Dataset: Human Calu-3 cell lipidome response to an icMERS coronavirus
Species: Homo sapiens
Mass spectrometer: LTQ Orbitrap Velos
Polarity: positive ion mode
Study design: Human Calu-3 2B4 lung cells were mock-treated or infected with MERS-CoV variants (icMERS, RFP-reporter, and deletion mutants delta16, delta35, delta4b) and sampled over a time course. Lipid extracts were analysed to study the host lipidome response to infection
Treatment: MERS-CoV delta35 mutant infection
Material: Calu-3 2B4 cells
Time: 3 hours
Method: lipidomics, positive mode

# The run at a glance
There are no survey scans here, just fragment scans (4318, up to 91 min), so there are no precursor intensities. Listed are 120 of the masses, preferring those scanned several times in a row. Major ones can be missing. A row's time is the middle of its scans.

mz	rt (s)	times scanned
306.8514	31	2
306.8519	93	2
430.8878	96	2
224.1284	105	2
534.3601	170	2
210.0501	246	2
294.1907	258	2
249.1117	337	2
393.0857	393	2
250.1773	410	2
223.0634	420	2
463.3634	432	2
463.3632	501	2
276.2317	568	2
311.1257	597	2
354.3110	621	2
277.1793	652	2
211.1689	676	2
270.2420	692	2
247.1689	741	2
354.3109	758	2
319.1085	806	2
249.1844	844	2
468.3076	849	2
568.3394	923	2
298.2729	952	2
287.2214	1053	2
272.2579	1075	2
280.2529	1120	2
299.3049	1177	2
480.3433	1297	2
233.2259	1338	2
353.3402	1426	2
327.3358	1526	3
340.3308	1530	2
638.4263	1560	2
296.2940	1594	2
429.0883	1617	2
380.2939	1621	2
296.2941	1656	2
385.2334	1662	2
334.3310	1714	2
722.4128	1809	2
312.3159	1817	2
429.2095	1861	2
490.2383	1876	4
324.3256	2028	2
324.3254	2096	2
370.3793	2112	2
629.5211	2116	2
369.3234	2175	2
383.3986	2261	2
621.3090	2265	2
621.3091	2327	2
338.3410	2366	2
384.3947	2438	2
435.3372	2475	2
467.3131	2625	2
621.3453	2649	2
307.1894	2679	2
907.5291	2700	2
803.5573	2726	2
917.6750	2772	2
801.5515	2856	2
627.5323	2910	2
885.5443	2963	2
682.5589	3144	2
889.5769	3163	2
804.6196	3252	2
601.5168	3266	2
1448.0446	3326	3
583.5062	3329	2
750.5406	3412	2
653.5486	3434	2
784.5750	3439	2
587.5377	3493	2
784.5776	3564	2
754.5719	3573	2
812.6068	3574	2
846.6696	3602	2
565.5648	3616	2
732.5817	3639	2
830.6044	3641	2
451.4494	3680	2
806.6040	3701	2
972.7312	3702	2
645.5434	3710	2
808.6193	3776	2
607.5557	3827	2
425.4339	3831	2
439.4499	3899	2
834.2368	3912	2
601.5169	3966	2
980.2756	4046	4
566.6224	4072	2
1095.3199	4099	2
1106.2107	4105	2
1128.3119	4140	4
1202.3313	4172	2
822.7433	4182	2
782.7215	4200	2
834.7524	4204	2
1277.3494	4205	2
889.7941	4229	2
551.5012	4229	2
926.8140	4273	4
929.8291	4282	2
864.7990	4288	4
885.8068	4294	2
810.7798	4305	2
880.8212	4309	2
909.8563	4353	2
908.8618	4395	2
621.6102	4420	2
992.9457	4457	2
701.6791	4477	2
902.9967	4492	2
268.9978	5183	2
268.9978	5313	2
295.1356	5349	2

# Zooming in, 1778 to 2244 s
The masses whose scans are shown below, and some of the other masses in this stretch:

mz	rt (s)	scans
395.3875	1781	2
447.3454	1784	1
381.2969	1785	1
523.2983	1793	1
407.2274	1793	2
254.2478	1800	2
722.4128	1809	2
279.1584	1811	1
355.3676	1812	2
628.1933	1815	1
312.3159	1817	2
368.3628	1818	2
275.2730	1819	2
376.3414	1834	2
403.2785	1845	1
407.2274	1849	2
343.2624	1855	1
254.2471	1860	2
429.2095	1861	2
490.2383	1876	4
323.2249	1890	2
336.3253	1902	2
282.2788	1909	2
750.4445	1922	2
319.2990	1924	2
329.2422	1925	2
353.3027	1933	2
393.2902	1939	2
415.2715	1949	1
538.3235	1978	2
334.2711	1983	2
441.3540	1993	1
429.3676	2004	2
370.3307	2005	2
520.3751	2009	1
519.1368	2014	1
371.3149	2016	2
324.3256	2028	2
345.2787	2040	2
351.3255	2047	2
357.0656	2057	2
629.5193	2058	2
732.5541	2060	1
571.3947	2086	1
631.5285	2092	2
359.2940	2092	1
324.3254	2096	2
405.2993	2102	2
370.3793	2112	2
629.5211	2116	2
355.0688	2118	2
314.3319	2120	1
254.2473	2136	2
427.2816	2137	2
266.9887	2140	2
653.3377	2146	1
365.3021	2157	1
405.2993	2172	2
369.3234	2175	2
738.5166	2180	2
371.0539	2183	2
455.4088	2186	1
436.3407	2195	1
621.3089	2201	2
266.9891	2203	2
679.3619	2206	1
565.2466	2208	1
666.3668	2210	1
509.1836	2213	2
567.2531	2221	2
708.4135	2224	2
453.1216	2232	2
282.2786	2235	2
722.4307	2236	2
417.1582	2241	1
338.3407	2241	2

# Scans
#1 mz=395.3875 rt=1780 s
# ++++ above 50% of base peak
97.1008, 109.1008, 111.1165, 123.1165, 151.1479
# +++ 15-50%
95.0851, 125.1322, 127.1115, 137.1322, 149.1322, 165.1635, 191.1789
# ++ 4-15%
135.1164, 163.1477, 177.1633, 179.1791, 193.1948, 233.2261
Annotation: Peaks explained: 151.1479 C11H19+, 123.1165 C9H15+, 109.1008 C8H13+. Ion C26H51O2+, likely [M+H]+ of C26H50O2; structure open. Estimated probability 0.80.

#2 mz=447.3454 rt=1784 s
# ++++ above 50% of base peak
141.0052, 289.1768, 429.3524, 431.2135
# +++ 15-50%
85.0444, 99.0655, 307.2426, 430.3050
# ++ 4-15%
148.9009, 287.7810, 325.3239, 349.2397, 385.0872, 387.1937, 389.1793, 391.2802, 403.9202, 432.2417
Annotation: Best ion formula, uncertain: C28H47O4+. Some main peaks are unassigned, so the spectrum may be mixed.

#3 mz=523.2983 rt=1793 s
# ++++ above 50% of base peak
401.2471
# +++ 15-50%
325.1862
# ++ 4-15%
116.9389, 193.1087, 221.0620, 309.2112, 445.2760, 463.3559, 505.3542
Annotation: Ranked ion formulas (unconfirmed): C31H43N2O3S+ 0.10. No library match.

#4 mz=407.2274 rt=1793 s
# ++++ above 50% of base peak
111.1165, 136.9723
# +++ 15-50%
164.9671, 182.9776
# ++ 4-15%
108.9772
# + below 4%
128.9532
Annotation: Assigned ions: 182.9776 C4H7O4S2+, 164.9671 C4H5O3S2+, 136.9723 C3H5O2S2+, 111.1165 C8H15+, 108.9772 C2H5OS2+. Ion C20H39O4S2+, likely [M+H]+ of C20H38O4S2; structure open. Estimated probability 0.97.
Candidates for C20H38O4S2 [M+H]+, with the chance of each:
CCCCC(CC)COC(=O)CSSCC(=O)OCC(CC)CCCC: 0.26
CC(C)CCCCCOC(=O)CSSCC(=O)OCCCCCC(C)C: 0.12
octyl 2-[(2-octoxy-2-oxoethyl)disulfanyl]acetate, CCCCCCCCOC(=O)CSSCC(=O)OCCCCCCCC: 0.06
none of these: 0.56

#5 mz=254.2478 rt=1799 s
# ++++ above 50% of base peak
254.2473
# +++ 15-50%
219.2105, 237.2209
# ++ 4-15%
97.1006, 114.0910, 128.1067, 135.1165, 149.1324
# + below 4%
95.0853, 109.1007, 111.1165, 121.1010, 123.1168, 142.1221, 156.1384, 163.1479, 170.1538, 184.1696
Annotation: Peaks explained: 237.2209 C16H29O+, 219.2105 C16H27+, 114.0910 C6H12NO+. Ion C16H32NO+, likely [M+H]+ of C16H31NO; structure open. Estimated probability 0.91. Class: Fatty Acyls.

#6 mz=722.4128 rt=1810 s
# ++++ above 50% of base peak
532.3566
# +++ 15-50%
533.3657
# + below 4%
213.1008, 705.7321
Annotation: Tentatively Antioxidant TH-1790, Cc1cc(C(C)(C)C)c(O)c(C)c1Cn1c(=O)n(Cc2c(C)cc(C(C)(C)C)c(O)c2C)c(=O)n(Cc2c(C)cc(C(C)(C)C)c(O)c2C)c1=O (C42H57N3O6, [M+Na]+). Estimated probability 0.53. Class: Benzene and substituted derivatives. A better scan would help confirm this.
Candidates for C42H57N3O6 [M+Na]+, with the chance of each:
Antioxidant TH-1790, Cc1cc(C(C)(C)C)c(O)c(C)c1Cn1c(=O)n(Cc2c(C)cc(C(C)(C)C)c(O)c2C)c(=O)n(Cc2c(C)cc(C(C)(C)C)c(O)c2C)c1=O: 0.53
CCc1cc(Cn2c(=O)n(Cc3cc(CC)c(O)c(C(C)(C)C)c3)c(=O)n(Cc3cc(CC)c(O)c(C(C)(C)C)c3)c2=O)cc(C(C)(C)C)c1O: 0.03
CC(C)c1cc(Cn2c(=O)n(Cc3cc(C(C)C)c(O)c(C(C)C)c3)c(=O)n(Cc3cc(C(C)C)c(O)c(C(C)C)c3)c2=O)cc(C(C)C)c1O: 0.03
none of these: 0.41

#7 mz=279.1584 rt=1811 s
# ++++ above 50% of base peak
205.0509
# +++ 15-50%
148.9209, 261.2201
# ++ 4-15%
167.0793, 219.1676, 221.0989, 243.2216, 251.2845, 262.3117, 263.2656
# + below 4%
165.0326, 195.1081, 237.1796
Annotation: Best ion formula, uncertain: C16H23O4+. Some main peaks are unassigned, so the spectrum may be mixed.

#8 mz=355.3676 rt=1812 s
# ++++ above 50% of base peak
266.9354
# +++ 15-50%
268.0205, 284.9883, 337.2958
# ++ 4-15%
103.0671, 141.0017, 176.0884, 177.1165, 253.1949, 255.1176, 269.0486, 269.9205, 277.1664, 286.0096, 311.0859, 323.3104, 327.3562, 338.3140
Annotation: Likely siloxane background ion. A better scan would help confirm this. Estimated probability 0.93.

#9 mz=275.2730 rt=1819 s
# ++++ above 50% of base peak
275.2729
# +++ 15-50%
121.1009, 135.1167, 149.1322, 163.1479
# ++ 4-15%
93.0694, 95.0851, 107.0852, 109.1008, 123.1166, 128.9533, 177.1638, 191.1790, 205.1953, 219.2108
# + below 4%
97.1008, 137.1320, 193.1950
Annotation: Peaks explained: 163.1479 C12H19+, 149.1322 C11H17+, 135.1167 C10H15+, 121.1009 C9H13+. The ion is C20H35+. Estimated probability 1.00.

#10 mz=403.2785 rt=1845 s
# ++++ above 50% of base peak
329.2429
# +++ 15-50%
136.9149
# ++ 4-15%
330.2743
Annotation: Ranked ion formulas (unconfirmed): C20H39N2O6+ 0.18. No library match.

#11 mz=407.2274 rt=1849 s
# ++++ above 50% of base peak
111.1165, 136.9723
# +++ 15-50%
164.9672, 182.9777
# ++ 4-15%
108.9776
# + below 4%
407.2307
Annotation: Assigned ions: 182.9777 C4H7O4S2+, 164.9672 C4H5O3S2+, 136.9723 C3H5O2S2+, 111.1165 C8H15+. Ion C20H39O4S2+, likely [M+H]+ of C20H38O4S2; structure open. Estimated probability 0.97.
Candidates for C20H38O4S2 [M+H]+, with the chance of each:
CCCCC(CC)COC(=O)CSSCC(=O)OCC(CC)CCCC: 0.26
CC(C)CCCCCOC(=O)CSSCC(=O)OCCCCCC(C)C: 0.12
octyl 2-[(2-octoxy-2-oxoethyl)disulfanyl]acetate, CCCCCCCCOC(=O)CSSCC(=O)OCCCCCCCC: 0.06
none of these: 0.56

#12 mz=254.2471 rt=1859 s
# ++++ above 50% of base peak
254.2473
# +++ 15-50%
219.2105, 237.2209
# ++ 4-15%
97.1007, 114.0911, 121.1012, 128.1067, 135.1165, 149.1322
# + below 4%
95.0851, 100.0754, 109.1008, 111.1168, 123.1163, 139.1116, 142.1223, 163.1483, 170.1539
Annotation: Assigned ions: 237.2209 C16H29O+, 219.2105 C16H27+. Ion C16H32NO+, likely [M+H]+ of C16H31NO; structure open. Estimated probability 0.91.

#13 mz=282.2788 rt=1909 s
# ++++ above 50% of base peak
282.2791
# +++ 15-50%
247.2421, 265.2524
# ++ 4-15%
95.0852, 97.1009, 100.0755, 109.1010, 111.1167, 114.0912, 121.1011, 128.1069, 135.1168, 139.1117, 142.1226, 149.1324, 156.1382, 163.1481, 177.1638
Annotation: The precursor loses H3N (ammonia) to 265.2524. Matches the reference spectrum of FA 18:1 amide: C18H35NO, ion [M+H]+.

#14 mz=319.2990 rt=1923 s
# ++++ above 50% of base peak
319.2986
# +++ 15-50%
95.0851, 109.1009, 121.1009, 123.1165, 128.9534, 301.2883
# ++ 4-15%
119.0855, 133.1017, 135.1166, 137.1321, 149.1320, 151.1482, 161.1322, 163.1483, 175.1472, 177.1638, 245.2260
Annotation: Fragment formulas: 301.2883 C22H37+, 135.1166 C10H15+, 123.1165 C9H15+, 121.1009 C9H13+, 109.1009 C8H13+, 95.0851 C7H11+. The ion is C22H39O+. Estimated probability 1.00.

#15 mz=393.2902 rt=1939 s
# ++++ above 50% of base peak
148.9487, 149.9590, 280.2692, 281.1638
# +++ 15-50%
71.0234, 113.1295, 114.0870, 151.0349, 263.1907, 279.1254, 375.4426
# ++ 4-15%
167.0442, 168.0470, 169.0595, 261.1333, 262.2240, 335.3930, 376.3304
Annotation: Small ions: 167.0442 C7H7N2O3+, 71.0234 C2H3N2O+. No formula scored well. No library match.

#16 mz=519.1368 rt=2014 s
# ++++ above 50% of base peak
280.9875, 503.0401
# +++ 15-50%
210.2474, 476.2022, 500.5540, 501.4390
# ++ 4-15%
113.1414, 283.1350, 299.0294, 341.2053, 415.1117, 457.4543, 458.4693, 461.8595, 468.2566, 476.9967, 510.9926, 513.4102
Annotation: Likely siloxane background ion. A better scan would help confirm this. Estimated probability 0.93.

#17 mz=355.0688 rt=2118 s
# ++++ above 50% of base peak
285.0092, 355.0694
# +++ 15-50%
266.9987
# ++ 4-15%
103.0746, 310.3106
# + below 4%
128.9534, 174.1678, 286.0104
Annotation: Likely siloxane background ion. Estimated probability 0.95.

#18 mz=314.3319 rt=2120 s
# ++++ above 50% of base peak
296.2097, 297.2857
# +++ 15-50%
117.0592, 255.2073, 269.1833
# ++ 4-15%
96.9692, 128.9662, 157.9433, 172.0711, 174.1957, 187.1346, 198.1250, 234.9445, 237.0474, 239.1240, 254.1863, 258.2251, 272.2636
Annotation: No formula scored well. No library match.

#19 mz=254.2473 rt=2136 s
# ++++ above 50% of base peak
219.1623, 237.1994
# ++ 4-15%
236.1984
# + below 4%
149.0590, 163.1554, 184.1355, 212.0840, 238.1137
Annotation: The ion is C16H32NO+. A better scan would help confirm this. Some main peaks are unassigned, so the spectrum may be mixed.

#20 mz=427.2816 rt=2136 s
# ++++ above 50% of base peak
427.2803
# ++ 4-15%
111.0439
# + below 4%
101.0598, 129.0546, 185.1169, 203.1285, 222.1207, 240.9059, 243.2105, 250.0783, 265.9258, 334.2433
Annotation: Small ions: 129.0546 C6H9O3+, 111.0439 C6H7O2+, 101.0598 C5H9O2+. Ranked ion formulas (unconfirmed): C27H39O4+ 0.16. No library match.

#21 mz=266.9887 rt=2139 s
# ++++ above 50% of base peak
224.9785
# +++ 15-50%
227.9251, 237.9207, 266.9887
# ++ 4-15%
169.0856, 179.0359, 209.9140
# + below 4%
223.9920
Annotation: Likely inorganic or metal-containing ion. Estimated probability 0.80.

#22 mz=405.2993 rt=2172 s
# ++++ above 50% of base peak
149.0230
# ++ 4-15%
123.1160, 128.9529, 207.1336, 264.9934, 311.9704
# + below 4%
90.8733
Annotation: Fragments: 149.0230 C8H5O3+, 123.1160 C9H15+. Ion C25H41O4+, likely [M+H]+ of C25H40O4; structure open. Estimated probability 0.74.

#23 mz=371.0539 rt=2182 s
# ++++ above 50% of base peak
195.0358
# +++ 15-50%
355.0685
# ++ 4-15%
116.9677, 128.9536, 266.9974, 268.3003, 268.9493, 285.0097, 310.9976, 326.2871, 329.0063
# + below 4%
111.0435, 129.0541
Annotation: Likely metal adduct ion. A better scan would help confirm this. Estimated probability 0.76.

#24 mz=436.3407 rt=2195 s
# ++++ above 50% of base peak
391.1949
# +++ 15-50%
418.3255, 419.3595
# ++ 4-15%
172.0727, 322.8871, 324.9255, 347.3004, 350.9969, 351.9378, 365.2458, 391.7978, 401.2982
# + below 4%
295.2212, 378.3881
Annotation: Best ion formula, uncertain: C26H46NO4+. Some main peaks are unassigned, so the spectrum may be mixed.

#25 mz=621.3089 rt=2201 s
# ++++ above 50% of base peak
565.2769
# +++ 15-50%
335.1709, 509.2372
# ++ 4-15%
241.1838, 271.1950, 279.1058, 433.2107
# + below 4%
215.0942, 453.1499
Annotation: The ion is C33H51O7P2+. A better scan would help confirm this.

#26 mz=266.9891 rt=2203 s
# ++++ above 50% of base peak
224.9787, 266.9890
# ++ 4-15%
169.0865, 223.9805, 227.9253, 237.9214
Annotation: Likely inorganic or metal-containing ion. Estimated probability 0.80.

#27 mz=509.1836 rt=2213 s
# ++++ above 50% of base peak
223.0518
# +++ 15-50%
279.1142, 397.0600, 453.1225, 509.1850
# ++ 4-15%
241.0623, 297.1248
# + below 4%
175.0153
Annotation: Likely metal adduct ion. Estimated probability 0.66.

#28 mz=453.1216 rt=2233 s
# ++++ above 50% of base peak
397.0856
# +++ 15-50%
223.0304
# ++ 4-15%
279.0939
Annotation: Ranked ion formulas (unconfirmed): C16H22N4NaO10+ 0.11. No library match.

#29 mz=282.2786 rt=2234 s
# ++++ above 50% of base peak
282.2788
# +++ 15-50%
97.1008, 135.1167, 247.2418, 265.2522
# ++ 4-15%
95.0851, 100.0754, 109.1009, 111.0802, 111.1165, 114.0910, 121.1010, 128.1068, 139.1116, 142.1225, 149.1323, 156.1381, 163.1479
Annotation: Precursor loses NH3 to 265.2522, H2O + NH3 to 247.2418. Assigned ions: 265.2522 C18H33O+, 247.2418 C18H31+, 135.1167 C10H15+, 97.1008 C7H13+. Tentatively the lipid FA 18:1 amide (C18H35NO, [M+H]+). Estimated probability 0.61.

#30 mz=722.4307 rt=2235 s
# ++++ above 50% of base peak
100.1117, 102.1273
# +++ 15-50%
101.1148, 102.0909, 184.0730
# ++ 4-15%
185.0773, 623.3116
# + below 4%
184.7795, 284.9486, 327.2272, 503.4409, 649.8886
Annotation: Small ions: 102.1273 C6H16N+, 102.0909 C5H12NO+, 100.1117 C6H14N+. No formula scored well. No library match.

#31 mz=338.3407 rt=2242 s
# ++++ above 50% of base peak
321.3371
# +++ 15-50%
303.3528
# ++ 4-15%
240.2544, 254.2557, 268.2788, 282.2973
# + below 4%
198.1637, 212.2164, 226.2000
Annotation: Best ion formula, uncertain: C22H44NO+.

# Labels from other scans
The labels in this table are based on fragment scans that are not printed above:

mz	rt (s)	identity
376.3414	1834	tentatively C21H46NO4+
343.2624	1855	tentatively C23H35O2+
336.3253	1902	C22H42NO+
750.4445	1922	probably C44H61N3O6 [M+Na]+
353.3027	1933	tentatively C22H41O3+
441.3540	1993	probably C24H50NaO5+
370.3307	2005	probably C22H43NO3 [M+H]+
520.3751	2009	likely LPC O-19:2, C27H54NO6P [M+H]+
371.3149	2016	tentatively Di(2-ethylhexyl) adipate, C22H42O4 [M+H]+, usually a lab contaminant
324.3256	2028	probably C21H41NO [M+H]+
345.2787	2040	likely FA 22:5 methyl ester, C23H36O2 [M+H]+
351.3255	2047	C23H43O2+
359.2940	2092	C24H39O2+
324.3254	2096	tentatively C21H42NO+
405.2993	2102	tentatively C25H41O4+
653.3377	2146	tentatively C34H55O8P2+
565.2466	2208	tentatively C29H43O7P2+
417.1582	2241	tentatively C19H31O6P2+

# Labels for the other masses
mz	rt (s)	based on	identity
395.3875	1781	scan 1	probably C26H50O2 [M+H]+
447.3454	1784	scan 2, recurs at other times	tentatively C28H47O4+ (the spectrum may be mixed) (perhaps background, or a peak's tail)
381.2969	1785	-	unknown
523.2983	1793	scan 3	unknown
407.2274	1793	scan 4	probably C20H38O4S2 [M+H]+
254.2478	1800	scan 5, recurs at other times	probably C16H31NO [M+H]+ (perhaps background, or a peak's tail)
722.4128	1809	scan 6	tentatively Antioxidant TH-1790, C42H57N3O6 [M+Na]+, usually a lab contaminant
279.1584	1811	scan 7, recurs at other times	tentatively C16H23O4+ (the spectrum may be mixed) (perhaps background, or a peak's tail)
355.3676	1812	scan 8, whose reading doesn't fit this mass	unknown
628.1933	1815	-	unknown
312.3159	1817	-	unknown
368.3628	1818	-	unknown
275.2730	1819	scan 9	C20H35+
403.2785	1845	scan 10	unknown
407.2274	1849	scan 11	probably C20H38O4S2 [M+H]+
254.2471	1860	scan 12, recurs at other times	probably C16H31NO [M+H]+ (perhaps background, or a peak's tail)
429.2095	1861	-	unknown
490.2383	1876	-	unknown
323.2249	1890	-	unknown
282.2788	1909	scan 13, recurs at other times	putatively FA 18:1 amide, C18H35NO [M+H]+, usually a lab contaminant (perhaps background, or a peak's tail)
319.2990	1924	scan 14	C22H39O+
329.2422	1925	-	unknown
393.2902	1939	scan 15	unknown
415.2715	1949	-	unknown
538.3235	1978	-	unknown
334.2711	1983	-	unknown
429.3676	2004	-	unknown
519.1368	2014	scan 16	probably a siloxane background ion
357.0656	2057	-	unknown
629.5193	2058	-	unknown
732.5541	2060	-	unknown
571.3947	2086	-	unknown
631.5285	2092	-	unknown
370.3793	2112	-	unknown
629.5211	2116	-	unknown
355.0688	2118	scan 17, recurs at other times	probably a siloxane background ion (perhaps background, or a peak's tail)
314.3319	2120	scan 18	unknown
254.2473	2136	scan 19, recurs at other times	probably C16H32NO+ (the spectrum may be mixed) (perhaps background, or a peak's tail)
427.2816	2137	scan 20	unknown
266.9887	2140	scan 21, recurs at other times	probably an inorganic or metal-containing ion (perhaps background, or a peak's tail)
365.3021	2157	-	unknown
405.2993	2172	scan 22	probably C25H40O4 [M+H]+
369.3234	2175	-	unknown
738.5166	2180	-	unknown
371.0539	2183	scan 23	probably a metal adduct ion
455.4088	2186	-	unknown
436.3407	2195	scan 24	tentatively C26H46NO4+ (the spectrum may be mixed)
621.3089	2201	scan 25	probably C33H51O7P2+
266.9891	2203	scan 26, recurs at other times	probably an inorganic or metal-containing ion (perhaps background, or a peak's tail)
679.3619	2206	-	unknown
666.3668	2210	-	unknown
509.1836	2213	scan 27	probably a metal adduct ion
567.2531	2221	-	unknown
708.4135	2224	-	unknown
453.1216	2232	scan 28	unknown
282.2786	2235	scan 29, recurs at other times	tentatively FA 18:1 amide, C18H35NO [M+H]+, usually a lab contaminant (perhaps background, or a peak's tail)
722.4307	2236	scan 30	unknown
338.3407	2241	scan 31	tentatively C22H44NO+